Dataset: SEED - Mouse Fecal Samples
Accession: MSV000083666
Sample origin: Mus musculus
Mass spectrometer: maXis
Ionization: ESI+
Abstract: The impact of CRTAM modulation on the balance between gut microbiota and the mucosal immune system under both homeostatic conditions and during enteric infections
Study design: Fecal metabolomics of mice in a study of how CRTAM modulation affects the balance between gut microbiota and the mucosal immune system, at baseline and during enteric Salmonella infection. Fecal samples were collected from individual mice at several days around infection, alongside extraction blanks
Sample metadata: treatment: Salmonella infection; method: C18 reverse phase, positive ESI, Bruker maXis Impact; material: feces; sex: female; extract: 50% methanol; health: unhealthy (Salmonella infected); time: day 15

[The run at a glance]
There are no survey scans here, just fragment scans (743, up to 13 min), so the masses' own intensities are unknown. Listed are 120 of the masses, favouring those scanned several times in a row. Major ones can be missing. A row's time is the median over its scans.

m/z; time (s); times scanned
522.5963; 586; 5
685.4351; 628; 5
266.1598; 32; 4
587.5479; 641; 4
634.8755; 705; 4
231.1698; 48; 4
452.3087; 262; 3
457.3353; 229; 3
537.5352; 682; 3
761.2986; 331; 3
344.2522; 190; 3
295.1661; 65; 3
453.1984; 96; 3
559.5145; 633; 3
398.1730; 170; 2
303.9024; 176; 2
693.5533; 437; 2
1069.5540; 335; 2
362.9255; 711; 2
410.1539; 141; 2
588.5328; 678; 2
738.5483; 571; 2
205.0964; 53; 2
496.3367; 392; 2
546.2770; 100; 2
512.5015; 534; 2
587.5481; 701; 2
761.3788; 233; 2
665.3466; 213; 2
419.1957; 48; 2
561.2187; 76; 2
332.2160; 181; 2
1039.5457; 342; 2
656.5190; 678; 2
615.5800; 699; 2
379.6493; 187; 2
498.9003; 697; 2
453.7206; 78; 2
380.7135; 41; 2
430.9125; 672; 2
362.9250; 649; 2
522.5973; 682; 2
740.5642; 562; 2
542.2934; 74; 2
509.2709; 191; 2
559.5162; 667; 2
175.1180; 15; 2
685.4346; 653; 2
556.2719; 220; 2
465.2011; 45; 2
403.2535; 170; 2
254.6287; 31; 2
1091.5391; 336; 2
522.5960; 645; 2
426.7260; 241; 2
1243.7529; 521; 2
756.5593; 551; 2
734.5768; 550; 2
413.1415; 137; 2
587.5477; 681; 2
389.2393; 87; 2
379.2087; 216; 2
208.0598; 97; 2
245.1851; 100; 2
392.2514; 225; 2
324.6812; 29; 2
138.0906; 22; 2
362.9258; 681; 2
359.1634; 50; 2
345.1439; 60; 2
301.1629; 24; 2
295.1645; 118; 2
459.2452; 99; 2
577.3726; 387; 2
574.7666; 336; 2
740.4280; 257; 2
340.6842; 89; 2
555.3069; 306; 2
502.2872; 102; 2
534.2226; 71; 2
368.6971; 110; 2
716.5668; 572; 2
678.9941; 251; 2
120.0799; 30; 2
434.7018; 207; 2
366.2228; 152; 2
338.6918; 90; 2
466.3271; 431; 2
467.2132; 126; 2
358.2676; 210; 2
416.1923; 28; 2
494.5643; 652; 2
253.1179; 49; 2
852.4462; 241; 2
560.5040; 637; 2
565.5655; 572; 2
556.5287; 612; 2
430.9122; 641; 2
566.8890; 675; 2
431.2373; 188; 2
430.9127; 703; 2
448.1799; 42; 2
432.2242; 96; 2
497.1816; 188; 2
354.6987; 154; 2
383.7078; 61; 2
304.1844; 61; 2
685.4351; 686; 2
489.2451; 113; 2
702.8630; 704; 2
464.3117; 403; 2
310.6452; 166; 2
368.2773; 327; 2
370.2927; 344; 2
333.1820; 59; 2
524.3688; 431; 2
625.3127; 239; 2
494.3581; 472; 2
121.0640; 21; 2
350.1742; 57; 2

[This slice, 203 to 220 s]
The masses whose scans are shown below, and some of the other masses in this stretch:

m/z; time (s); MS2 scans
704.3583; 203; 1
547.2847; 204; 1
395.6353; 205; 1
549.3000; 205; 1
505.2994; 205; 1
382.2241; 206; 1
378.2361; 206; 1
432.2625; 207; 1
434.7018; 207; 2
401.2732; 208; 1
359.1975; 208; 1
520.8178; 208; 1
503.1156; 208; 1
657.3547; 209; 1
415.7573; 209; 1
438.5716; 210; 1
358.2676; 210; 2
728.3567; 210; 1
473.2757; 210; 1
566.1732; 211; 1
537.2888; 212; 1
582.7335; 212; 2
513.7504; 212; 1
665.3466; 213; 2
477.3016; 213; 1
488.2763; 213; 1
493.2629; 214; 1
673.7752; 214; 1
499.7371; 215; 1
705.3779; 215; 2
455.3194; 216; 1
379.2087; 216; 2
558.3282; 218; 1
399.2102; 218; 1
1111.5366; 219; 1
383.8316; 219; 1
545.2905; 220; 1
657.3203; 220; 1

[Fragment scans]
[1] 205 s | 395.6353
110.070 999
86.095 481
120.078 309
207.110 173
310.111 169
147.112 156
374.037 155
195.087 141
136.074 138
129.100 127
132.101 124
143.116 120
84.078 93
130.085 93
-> Fragments with one fitting formula: 86.095 C5H12N+. Formula: undetermined. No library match.

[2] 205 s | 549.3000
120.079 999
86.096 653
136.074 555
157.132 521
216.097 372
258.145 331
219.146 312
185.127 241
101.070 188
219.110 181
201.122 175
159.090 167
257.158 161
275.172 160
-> Fragments with one fitting formula: 159.090 C10H11N2+, 101.070 C4H9N2O+, 86.096 C5H12N+. Formula: undetermined. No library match.

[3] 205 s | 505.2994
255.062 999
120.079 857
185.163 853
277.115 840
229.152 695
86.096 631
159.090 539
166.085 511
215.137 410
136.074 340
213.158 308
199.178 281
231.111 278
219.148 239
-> C26H41N4O6+; most likely C26H40N4O6 as [M+H]+. No structure assigned. This scan alone may not settle the call.
Annotated peaks: 277.115 C14H17N2O4+; 231.111 C13H15N2O2+; 229.152 C11H21N2O3+; 219.148 C13H19N2O+; 215.137 C10H19N2O3+; 213.158 C11H21N2O2+; 199.178 C11H23N2O+; 185.163 C10H21N2O+; 166.085 C9H12NO2+; 159.090 C10H11N2+; 136.074 C8H10NO+; 86.096 C5H12N+

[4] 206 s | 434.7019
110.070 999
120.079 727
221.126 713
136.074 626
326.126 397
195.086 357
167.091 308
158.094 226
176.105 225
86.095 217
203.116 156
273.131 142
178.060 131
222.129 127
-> Fragments with one fitting formula: 86.095 C5H12N+. Formula: undetermined. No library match.

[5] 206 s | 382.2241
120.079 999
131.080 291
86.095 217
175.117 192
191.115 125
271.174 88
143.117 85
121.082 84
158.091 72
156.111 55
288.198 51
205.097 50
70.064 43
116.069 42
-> Fragments with one fitting formula: 158.091 C6H12N3O2+, 143.117 C7H15N2O+, 131.080 C5H11N2O2+, 86.095 C5H12N+. Formula: undetermined. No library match.

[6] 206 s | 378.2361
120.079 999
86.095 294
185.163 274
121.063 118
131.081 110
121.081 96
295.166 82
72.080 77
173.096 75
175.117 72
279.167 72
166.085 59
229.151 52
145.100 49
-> Tentatively Val-Phe-Leu, CC(C)CC(NC(=O)C(Cc1ccccc1)NC(=O)C(N)C(C)C)C(=O)O or a related isomer (C20H31N3O4, [M+H]+).
Candidates for C20H31N3O4 [M+H]+, with the chance of each: Val-Phe-Leu, CC(C)CC(NC(=O)C(Cc1ccccc1)NC(=O)C(N)C(C)C)C(=O)O (7%); Val-Phe-Ile, CCC(C)C(NC(=O)C(Cc1ccccc1)NC(=O)C(N)C(C)C)C(=O)O (5%); Val-Leu-Phe, CC(C)CC(NC(=O)C(N)C(C)C)C(=O)NC(Cc1ccccc1)C(=O)O (4%); not listed (84%)
Annotated peaks: 279.167 C15H23N2O3+; 185.163 C10H21N2O+; 173.096 C12H13O+; 166.085 C9H12NO2+; 145.100 C11H13+; 131.081 C5H11N2O2+; 121.063 C6H7N3+•; 86.095 C5H12N+; 72.080 C4H10N+

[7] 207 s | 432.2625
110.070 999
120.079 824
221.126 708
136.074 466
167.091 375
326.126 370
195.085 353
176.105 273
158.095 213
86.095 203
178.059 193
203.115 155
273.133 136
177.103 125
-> Fragments with one fitting formula: 158.095 C11H12N+, 110.070 C5H8N3+, 86.095 C5H12N+. Formula: undetermined. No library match.

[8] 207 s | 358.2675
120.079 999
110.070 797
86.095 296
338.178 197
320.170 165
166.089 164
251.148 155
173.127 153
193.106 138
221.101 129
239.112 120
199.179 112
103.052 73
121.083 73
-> C18H36N3O4+; most likely C18H35N3O4 as [M+H]+. No structure assigned.
Annotated peaks: 199.179 C11H23N2O+; 173.127 C8H17N2O2+; 110.070 C5H8N3+; 103.052 C8H7+; 86.095 C5H12N+

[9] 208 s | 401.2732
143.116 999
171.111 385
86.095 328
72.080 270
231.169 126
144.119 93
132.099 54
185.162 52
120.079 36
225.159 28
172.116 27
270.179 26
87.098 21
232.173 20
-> C19H37N4O5+; most likely C19H36N4O5 as [M+H]+. No structure assigned.
Annotated peaks: 231.169 C11H23N2O3+; 171.111 C8H15N2O2+; 143.116 C7H15N2O+; 86.095 C5H12N+; 72.080 C4H10N+

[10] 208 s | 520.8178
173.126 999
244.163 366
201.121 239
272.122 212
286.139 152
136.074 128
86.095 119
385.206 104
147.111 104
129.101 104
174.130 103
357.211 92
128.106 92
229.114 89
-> Fragments with one fitting formula: 147.111 C6H15N2O2+, 86.095 C5H12N+. Formula: undetermined. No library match.

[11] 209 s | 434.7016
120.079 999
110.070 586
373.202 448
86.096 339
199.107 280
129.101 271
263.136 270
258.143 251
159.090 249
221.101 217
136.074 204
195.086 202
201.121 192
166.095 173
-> Fragments with one fitting formula: 159.090 C10H11N2+, 86.096 C5H12N+. Formula: undetermined. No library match.

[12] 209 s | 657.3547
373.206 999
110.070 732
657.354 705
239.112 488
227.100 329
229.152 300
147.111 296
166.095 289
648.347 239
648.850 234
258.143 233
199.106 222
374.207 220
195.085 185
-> Fragments with one fitting formula: 147.111 C6H15N2O2+, 110.070 C5H8N3+. Formula: undetermined. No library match.

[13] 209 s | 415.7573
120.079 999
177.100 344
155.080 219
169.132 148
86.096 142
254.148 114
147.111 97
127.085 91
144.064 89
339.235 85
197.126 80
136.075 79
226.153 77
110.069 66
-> Fragments with one fitting formula: 147.111 C6H15N2O2+, 86.096 C5H12N+. Formula: undetermined. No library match.

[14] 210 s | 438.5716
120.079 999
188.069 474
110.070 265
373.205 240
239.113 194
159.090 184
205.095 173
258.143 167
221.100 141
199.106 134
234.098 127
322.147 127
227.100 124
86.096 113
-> Fragments with one fitting formula: 86.096 C5H12N+. Formula: undetermined. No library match.

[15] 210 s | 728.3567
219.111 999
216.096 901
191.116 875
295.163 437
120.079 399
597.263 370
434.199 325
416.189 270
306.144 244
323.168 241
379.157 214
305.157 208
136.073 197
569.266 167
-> Formula: undetermined. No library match.

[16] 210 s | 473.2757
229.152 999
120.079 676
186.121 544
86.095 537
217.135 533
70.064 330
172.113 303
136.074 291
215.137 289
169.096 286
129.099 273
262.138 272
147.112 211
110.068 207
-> C22H41N4O5S+; most likely C22H40N4O5S as [M+H]+. No structure assigned. This scan alone may not settle the call.
Annotated peaks: 262.138 C10H20N3O5+; 229.152 C11H21N2O3+; 217.135 C10H21N2OS+; 215.137 C10H19N2O3+; 186.121 C8H16N3O2+; 172.113 C9H18NS+; 169.096 C8H13N2O2+; 147.112 C6H15N2O2+; 136.074 C8H10NO+; 86.095 C5H12N+; 70.064 C4H8N+

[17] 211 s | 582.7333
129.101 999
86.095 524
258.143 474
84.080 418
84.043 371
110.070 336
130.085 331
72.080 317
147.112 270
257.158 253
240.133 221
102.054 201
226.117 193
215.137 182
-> Fragments with one fitting formula: 147.112 C6H15N2O2+, 110.070 C5H8N3+, 102.054 C4H8NO2+, 86.095 C5H12N+, 84.080 C5H10N+, 84.043 C4H6NO+, 72.080 C4H10N+. Formula: undetermined. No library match.

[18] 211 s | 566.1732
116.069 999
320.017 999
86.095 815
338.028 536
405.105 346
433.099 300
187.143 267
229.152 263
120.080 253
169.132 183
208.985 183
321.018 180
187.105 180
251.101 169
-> Fragments with one fitting formula: 116.069 C5H10NO2+, 86.095 C5H12N+. Formula: undetermined. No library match.

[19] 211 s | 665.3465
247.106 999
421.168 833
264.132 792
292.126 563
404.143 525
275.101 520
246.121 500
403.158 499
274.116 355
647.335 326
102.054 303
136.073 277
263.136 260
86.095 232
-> Ion formula probably C31H49N6O10+.
Annotated peaks: 647.335 C31H47N6O9+; 421.168 C19H25N4O7+; 404.143 C19H22N3O7+; 292.126 C14H18N3O4+; 274.116 C14H16N3O3+; 264.132 C13H18N3O3+; 263.136 C14H19N2O3+; 247.106 C13H15N2O3+; 246.121 C13H16N3O2+; 136.073 C6H8N4+•; 102.054 C4H8NO2+; 86.095 C5H12N+

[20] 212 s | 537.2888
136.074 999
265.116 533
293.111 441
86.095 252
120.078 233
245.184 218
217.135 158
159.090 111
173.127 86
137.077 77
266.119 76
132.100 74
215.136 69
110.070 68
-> C26H41N4O8+; most likely C26H40N4O8 as [M+H]+. No structure assigned. Likely class: Polypeptides.
Annotated peaks: 293.111 C14H17N2O5+; 265.116 C13H17N2O4+; 245.184 C12H25N2O3+; 215.136 C10H19N2O3+; 173.127 C8H17N2O2+; 159.090 C10H11N2+; 132.100 C6H14NO2+; 110.070 C5H8N3+; 86.095 C5H12N+

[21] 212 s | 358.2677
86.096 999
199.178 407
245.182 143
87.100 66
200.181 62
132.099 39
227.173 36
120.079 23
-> C18H36N3O4+; most likely C18H35N3O4 as [M+H]+. No structure assigned.
Candidates for C18H35N3O4 [M+H]+, with the chance of each: Leu-leu-leu, CC(C)CC(N)C(=O)NC(CC(C)C)C(=O)NC(CC(C)C)C(=O)O (15%); Ile-Ile-Ile, CCC(C)C(N)C(=O)NC(C(=O)NC(C(=O)O)C(C)CC)C(C)CC (4%); not listed (81%)
Annotated peaks: 199.178 C11H23N2O+; 86.096 C5H12N+

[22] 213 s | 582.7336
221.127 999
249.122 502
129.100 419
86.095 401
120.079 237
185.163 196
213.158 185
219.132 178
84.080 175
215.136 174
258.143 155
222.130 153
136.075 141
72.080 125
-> Fragments with one fitting formula: 86.095 C5H12N+, 84.080 C5H10N+, 72.080 C4H10N+. Formula: undetermined. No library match.

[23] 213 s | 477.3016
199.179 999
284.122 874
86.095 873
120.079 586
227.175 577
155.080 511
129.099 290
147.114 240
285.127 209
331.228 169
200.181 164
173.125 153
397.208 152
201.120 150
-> C23H42N4NaO5+; most likely C23H42N4O5 as [M+Na]+. No structure assigned. Another ion of the same compound would help confirm this.
Annotated peaks: 331.228 C13H32N4NaO4+; 284.122 C12H18N3O5+; 201.120 C7H18N2NaO3+; 199.179 C11H23N2O+; 155.080 C7H11N2O2+; 86.095 C5H12N+

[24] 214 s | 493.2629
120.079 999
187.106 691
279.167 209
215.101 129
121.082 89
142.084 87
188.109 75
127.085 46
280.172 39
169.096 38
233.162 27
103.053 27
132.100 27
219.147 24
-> C24H37N4O7+; most likely C24H36N4O7 as [M+H]+. No structure assigned. Likely class: Polypeptides.
Candidates for C24H36N4O7 [M+H]+, with the chance of each: CC(C)CC(NC(=O)C(Cc1ccccc1)NC(=O)C(NC(=O)C(N)CC(=O)O)C(C)C)C(=O)O (in silico) (7%); CCC(C)C(NC(=O)C(Cc1ccccc1)NC(=O)C(NC(=O)C(N)CC(=O)O)C(C)C)C(=O)O (in silico) (3%); not listed (90%)
Annotated peaks: 279.167 C15H23N2O3+; 215.101 C9H15N2O4+; 187.106 C8H15N2O3+; 142.084 C7H12NO2+; 127.085 C6H11N2O+

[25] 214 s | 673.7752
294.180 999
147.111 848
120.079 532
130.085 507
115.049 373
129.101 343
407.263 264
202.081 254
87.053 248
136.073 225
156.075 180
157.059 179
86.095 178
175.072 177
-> Fragments with one fitting formula: 147.111 C6H15N2O2+. Formula: undetermined. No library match.

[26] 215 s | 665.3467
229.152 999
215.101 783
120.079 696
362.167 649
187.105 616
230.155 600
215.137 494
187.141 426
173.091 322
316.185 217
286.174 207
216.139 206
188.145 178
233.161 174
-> Ion formula probably C31H49N6O10+.
Candidates for C31H48N6O10 [M+H]+, with the chance of each: CC(C)CC(NC(=O)C(Cc1ccccc1)NC(=O)C(C)NC(=O)C(NC(=O)C(N)C(C)C)C(C)O)C(=O)NC(CC(=O)O)C(=O)O (7%); CCC(C)C(NC(=O)C(N)C(C)O)C(=O)NC(CC(=O)O)C(=O)NC(C(=O)NC(C)C(=O)NC(Cc1ccccc1)C(=O)O)C(C)C (in silico) (4%); not listed (89%)
Annotated peaks: 316.185 C14H26N3O5+; 286.174 C13H24N3O4+; 229.152 C11H21N2O3+; 215.137 C10H19N2O3+; 215.101 C9H15N2O4+; 173.091 C7H13N2O3+

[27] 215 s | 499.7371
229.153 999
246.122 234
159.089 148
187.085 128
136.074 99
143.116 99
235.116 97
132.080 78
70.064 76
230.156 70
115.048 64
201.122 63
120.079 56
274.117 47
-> Fragments with one fitting formula: 132.080 C9H10N+, 115.048 C4H7N2O2+, 70.064 C4H8N+. Formula: undetermined. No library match.

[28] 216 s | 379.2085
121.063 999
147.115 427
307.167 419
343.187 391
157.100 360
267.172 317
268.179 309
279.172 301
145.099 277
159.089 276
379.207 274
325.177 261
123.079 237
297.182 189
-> C21H31O6+; most likely C21H30O6 as [M+H]+. No structure assigned. Likely class: Steroids and steroid derivatives.
Candidates for C21H30O6 [M+H]+, with the chance of each: CC12CCC(=O)C=C1CCC1C2C(O)CC2(C)C1CCC2(O)C(=O)C(O)O (14%); 18-hydroxycortisol, CC12CCC(=O)C=C1CCC1C2C(O)CC2(CO)C1CCC2(O)C(=O)CO (8%); CC12CCC(=O)C=C1CC(O)C1C2C(O)CC2(C)C1CCC2(O)C(=O)CO (5%); CC12CCC(=O)C=C1CCC1C2C(O)CC23COC(O)(CO)C2(O)CCC13 (5%); CC12CCC(=O)C=C1CCC1C2C(O)CC2(C)C(O)(C(=O)CO)CCC12O (4%); not listed (64%)
Annotated peaks: 379.207 C21H31O6+ (precursor); 343.187 C21H27O4+; 325.177 C21H25O3+; 307.167 C21H23O2+; 297.182 C20H25O2+; 279.172 C20H23O+; 268.179 C19H24O+•; 267.172 C19H23O+; 157.100 C12H13+; 147.115 C11H15+; 145.099 C11H13+; 123.079 C8H11O+; 121.063 C8H9O+

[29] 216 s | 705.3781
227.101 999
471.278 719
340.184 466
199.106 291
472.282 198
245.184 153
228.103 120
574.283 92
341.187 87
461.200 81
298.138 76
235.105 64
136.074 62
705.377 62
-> Level 4: C43H49FN4O4 | [M+H]+.
Annotated peaks: 705.377 C43H50FN4O4+ (precursor); 461.200 C31H26FN2O+; 340.184 C19H24N4O2+•; 245.184 C12H25N2O3+; 235.105 C12H15N2O3+; 227.101 C10H15N2O4+; 199.106 C9H15N2O3+

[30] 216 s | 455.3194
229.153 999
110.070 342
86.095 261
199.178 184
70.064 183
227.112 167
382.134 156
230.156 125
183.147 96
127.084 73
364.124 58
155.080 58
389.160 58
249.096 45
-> Elutes with scan 23, and the two masses fit one molecule, C23H42N4O5, as [M+Na]+ there and [M+H]+ here. So this ion is probably C23H43N4O5+.
Annotated peaks: 249.096 C11H13N4O3+; 229.153 C11H21N2O3+; 227.112 C9H15N4O3+; 199.178 C11H23N2O+; 183.147 C10H19N2O+; 155.080 C7H11N2O2+; 110.070 C5H8N3+; 86.095 C5H12N+; 70.064 C4H8N+

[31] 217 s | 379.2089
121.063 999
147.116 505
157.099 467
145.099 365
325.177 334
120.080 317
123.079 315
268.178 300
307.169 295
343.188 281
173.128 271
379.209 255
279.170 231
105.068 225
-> Losses from the precursor: 2 H2O to 343.188, 3 H2O to 325.177. Fragments with one fitting formula: 157.099 C12H13+, 147.116 C11H15+. Formula: undetermined. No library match.

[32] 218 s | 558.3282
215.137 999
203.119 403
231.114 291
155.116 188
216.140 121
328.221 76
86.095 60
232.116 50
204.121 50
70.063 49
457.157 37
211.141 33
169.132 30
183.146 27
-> Ion formula probably C29H44N5O6+. This scan alone may not settle the call.
Candidates for C29H43N5O6 [M+H]+, with the chance of each: CC(C)C(N)C(=O)NC(C(=O)N1CCCC1C(=O)N1CCCC1C(=O)NC(Cc1ccccc1)C(=O)O)C(C)C (49%); not listed (51%)
Annotated peaks: 328.221 C16H30N3O4+; 231.114 C18H15+; 215.137 C10H19N2O3+; 155.116 C8H15N2O+; 86.095 C5H12N+

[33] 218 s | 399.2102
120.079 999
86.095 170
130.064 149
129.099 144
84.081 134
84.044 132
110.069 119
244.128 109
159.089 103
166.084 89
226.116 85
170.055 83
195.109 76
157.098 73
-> Fragments with one fitting formula: 130.064 C9H8N+, 86.095 C5H12N+, 84.081 C5H10N+, 84.044 C4H6NO+. Formula: undetermined. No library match.

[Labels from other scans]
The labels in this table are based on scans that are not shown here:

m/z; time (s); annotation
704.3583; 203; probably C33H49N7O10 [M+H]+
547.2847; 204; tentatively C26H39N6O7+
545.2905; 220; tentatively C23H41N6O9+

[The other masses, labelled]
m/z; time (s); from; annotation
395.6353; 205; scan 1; no label
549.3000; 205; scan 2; no label
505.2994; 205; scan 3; probably C26H40N4O6 [M+H]+
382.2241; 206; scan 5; no label
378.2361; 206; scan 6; tentatively Val-Phe-Leu or an isomer, C20H31N3O4 [M+H]+
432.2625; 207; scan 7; no label
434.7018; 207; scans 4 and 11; no label
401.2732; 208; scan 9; probably C19H36N4O5 [M+H]+
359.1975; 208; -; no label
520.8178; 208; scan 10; no label
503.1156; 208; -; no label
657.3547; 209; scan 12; no label
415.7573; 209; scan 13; no label
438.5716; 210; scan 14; no label
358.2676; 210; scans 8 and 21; probably C18H35N3O4 [M+H]+
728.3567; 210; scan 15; no label
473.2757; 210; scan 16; probably C22H40N4O5S [M+H]+
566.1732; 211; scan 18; no label
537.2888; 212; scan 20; probably C26H40N4O8 [M+H]+
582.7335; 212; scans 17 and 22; no label
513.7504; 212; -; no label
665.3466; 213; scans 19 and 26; tentatively C31H49N6O10+
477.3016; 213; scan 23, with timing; probably [M+Na]+ of the molecule that gives 455.3194 (C23H42N4O5)
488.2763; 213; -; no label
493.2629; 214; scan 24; probably C24H36N4O7 [M+H]+
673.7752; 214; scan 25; no label
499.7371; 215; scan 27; no label
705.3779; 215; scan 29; probably C43H49FN4O4 [M+H]+
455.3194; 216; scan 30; probably C23H42N4O5 [M+H]+
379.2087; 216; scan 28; probably C21H30O6 [M+H]+
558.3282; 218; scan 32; tentatively C29H44N5O6+
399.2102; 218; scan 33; no label
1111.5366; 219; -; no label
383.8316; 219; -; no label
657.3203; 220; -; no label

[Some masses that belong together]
- At 216 s, 2 masses probably come from one molecule, C23H42N4O5: 455.3194 [M+H]+ and 477.3016 [M+Na]+.